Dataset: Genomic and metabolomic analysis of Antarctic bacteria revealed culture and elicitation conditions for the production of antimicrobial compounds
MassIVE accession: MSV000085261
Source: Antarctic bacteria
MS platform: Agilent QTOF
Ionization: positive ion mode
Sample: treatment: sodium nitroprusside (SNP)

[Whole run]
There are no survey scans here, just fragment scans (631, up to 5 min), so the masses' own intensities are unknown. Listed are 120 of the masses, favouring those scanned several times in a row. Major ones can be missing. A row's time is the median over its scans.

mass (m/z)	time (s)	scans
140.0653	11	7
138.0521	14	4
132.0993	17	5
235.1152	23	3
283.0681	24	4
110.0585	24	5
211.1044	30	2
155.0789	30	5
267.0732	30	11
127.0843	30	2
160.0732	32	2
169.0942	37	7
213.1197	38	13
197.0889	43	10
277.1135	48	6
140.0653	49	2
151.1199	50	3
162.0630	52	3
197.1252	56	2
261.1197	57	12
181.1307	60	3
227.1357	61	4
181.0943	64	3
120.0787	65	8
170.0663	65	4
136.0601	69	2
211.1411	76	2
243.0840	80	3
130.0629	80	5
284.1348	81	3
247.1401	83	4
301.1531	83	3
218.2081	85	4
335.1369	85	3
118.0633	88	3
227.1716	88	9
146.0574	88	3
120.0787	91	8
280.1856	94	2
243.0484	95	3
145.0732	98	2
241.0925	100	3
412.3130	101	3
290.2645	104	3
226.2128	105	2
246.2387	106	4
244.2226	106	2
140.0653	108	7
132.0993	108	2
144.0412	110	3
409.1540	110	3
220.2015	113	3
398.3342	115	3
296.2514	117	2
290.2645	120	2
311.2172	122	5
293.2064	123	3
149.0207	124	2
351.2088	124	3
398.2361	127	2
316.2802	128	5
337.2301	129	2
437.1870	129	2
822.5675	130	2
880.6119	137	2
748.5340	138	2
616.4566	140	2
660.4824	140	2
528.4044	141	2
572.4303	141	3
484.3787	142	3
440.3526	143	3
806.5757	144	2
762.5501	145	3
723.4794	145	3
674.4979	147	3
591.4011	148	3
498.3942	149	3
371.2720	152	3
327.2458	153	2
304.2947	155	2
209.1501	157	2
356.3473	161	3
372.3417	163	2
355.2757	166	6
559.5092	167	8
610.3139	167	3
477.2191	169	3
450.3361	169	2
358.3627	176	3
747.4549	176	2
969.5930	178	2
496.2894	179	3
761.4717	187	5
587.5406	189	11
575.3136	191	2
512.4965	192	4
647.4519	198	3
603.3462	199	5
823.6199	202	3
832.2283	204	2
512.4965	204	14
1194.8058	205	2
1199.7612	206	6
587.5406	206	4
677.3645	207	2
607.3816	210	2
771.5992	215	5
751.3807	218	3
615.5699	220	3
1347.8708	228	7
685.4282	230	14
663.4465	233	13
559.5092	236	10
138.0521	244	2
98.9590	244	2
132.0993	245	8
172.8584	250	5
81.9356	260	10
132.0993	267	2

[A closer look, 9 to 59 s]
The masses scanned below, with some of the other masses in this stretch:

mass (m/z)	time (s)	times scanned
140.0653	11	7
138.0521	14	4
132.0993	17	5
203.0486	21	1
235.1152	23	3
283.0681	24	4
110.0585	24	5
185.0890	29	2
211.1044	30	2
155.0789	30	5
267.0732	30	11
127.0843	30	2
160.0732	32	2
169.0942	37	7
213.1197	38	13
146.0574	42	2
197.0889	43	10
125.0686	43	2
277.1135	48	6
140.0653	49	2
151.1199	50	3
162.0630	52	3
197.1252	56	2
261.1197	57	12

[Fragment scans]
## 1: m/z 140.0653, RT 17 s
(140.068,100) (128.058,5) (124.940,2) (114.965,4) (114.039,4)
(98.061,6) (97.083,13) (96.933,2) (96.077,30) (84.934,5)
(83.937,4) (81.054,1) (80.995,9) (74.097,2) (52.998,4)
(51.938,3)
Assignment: Unknown.

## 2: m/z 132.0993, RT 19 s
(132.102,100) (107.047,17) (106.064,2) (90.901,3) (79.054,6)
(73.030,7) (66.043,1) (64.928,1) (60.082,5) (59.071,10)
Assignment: Ion formula probably C6H14NO2+. Confidence 0.69.
Assigned peaks: 132.102: C6H14NO2+ precursor; 79.054: C6H7+; 73.030: C3H5O2+; 60.082: C3H10N+

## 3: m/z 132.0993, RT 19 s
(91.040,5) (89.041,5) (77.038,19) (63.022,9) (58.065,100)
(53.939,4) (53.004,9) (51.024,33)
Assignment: By mass alone: 58.065 C3H8N+.

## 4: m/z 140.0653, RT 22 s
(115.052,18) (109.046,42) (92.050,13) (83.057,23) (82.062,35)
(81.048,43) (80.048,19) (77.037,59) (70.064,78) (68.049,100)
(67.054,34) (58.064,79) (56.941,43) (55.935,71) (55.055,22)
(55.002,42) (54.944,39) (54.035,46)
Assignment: By mass alone: 70.064 C4H8N+, 67.054 C5H7+.

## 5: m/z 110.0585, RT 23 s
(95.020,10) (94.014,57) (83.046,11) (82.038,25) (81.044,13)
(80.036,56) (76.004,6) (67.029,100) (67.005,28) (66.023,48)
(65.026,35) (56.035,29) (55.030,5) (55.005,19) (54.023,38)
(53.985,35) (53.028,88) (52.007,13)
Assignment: Ion formula probably C6H8NO+. A better scan would help confirm this. Much of the strong signal is not assigned to this ion.

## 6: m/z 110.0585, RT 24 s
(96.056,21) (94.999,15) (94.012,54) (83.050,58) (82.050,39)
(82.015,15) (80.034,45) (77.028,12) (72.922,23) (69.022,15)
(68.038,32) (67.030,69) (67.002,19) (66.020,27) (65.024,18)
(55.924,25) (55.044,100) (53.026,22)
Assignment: Ion formula C6H8NO+; adduct and structure open. A better scan would help confirm this.

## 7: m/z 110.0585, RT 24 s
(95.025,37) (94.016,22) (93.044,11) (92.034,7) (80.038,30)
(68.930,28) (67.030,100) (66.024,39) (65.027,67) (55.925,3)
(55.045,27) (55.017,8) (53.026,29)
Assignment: Ion formula C6H8NO+; adduct and structure open. A better scan would help confirm this. Much of the strong signal is not assigned to this ion.

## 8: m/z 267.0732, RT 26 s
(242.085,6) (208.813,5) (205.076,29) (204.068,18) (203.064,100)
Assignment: Candidate ion formulas, none certain: C13H16ClN2S+ 0.19.

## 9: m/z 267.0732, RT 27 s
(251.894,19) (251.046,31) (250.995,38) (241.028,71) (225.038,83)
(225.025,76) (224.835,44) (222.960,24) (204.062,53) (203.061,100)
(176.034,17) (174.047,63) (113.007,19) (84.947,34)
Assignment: Precursor loses C3H6 to 225.025. Candidate ion formulas, none certain: C13H10F3N2O+ 0.14.

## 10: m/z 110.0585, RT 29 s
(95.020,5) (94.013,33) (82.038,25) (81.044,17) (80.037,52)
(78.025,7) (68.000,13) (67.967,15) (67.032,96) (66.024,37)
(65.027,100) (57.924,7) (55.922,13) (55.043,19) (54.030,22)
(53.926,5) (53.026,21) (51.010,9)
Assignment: Ion formula C6H8NO+; adduct and structure open. A better scan would help confirm this. Much of the strong signal is not assigned to this ion.

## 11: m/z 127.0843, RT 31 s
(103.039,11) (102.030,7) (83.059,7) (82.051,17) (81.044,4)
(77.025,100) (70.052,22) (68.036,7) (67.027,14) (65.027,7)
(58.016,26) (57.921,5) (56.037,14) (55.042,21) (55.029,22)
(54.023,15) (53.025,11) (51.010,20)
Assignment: By mass alone: 67.027 C3H3N2+, 55.029 C2H3N2+.

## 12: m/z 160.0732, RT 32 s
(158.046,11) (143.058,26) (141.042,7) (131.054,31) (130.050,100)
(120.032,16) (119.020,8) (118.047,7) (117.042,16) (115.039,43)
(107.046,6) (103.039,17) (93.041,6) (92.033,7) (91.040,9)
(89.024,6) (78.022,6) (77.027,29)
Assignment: Ion formula probably C10H10NO+. Much of the strong signal is not assigned to this ion.

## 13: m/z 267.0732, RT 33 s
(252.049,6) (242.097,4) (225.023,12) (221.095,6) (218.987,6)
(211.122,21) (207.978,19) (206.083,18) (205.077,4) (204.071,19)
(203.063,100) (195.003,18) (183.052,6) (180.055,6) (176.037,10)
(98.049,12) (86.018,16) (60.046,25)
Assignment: Candidate ion formulas, none certain: C13H16ClN2S+ 0.13.

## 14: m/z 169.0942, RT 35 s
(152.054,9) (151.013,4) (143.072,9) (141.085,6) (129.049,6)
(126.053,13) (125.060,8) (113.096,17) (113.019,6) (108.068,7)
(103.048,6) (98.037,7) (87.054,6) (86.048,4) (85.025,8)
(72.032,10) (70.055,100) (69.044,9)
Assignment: By mass alone: 87.054 C3H7N2O+.

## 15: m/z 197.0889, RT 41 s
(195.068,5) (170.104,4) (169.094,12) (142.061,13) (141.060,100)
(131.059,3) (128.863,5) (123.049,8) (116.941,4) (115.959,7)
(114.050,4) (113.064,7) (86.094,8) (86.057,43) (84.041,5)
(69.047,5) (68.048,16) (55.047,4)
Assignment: Precursor loses CO to 169.094, C5H7NO3 to 68.048.

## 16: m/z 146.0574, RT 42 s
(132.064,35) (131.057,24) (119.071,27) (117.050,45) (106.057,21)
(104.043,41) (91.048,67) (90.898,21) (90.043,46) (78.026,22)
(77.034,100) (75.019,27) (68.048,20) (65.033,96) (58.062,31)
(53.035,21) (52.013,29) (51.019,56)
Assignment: Ion formula probably C7H9NNaO+. A better scan would help confirm this. Much of the strong signal is not assigned to this ion.

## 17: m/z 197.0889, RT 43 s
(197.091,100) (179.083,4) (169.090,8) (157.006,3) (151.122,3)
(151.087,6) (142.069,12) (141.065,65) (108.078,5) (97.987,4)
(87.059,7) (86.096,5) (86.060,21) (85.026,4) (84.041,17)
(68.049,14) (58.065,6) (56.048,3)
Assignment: By mass alone: 86.096 C5H12N+, 86.060 C4H8NO+, 58.065 C3H8N+.

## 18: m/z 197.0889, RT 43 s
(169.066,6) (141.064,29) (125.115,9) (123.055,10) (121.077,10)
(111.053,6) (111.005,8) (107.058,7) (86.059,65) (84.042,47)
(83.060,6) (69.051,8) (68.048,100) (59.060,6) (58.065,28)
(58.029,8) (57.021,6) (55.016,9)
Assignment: Ion C9H13N2O3+, likely [M+H]+ of C9H12N2O3; structure open. Confidence 0.88.
Chance of each structure for C9H12N2O3 [M+H]+: C=CCN1C(=O)N2CCCC2(O)C1=O: 0.04; C=CCN1C(=O)C2CC(O)CN2C1=O (in silico): 0.03; C=CC1NC(=O)C2CC(O)CN2C1=O (in silico): 0.03; O=C1C2CC(O)CN2C(=O)N1C1CC1 (in silico): 0.03; something else: 0.87
Assigned peaks: 141.064: C6H9N2O2+; 123.055: C6H7N2O+; 121.077: C7H9N2+; 111.053: C5H7N2O+; 86.059: C4H8NO+; 83.060: C4H7N2+; 68.048: C4H6N+; 59.060: C2H7N2+; 58.065: C3H8N+; 58.029: C2H4NO+

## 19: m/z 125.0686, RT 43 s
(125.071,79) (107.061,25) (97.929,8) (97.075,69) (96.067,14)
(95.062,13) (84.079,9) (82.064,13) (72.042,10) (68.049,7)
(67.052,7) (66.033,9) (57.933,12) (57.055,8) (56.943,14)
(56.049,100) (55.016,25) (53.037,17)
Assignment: Precursor loses CO to 97.075, HNCO to 82.064. By mass alone: 56.049 C3H6N+.

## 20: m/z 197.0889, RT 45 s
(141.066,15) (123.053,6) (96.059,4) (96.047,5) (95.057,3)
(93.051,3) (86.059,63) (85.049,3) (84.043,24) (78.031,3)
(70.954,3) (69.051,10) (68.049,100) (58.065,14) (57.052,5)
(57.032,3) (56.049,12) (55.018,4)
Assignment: Ion C9H13N2O3+, likely [M+H]+ of C9H12N2O3; structure open. Confidence 0.89.
Chance of each structure for C9H12N2O3 [M+H]+: C=CCN1C(=O)N2CCCC2(O)C1=O: 0.04; C=CCN1C(=O)C2CC(O)CN2C1=O (in silico): 0.03; C=CC1NC(=O)C2CC(O)CN2C1=O (in silico): 0.03; O=C1C2CC(O)CN2C(=O)N1C1CC1 (in silico): 0.03; something else: 0.87
Assigned peaks: 141.066: C6H9N2O2+; 86.059: C4H8NO+; 84.043: C4H6NO+; 68.049: C4H6N+; 58.065: C3H8N+; 56.049: C3H6N+

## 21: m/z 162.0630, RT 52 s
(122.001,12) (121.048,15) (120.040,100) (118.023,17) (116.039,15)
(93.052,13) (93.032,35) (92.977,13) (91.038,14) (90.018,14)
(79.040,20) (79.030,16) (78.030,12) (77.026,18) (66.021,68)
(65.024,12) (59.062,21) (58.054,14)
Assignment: By mass alone: 91.038 C3H7O3+, 59.062 C2H7N2+.

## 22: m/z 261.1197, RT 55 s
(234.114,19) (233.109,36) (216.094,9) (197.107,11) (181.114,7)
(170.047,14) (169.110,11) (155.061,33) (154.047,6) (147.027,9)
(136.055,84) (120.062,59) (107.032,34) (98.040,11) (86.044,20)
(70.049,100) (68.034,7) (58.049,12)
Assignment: Ion formula C14H17N2O3+; adduct and structure open. A better scan would help confirm this.

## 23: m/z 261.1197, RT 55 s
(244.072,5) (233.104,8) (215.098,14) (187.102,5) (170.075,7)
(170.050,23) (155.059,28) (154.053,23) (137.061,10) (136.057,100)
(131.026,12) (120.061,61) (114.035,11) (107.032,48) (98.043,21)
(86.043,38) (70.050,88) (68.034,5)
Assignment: Ion formula probably C14H17N2O3+. A better scan would help confirm this. Much of the strong signal is not assigned to this ion.

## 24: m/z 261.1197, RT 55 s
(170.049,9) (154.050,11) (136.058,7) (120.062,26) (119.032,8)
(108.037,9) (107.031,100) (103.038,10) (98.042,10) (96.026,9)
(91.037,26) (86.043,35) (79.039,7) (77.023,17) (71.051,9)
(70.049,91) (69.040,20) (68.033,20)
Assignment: Ion formula C14H17N2O3+; adduct and structure open. A better scan would help confirm this. Much of the strong signal is not assigned to this ion.

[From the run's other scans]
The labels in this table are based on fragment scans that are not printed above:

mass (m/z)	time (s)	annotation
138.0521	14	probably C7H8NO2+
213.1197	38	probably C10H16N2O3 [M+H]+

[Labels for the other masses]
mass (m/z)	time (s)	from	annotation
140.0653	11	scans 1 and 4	not assigned
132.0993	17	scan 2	tentatively C6H14NO2+
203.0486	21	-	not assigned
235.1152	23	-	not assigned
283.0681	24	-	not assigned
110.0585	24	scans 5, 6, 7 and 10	tentatively C6H8NO+ (the spectrum may be mixed)
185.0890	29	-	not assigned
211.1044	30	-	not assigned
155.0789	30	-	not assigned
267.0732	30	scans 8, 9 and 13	not assigned
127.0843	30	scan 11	not assigned
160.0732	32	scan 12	tentatively C10H10NO+ (the spectrum may be mixed)
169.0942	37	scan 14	not assigned
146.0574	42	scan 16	tentatively C7H9NNaO+ (the spectrum may be mixed)
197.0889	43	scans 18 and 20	probably C9H12N2O3 [M+H]+
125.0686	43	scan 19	not assigned
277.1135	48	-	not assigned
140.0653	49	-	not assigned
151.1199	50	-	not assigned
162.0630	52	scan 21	not assigned
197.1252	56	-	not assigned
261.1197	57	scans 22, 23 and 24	probably C14H17N2O3+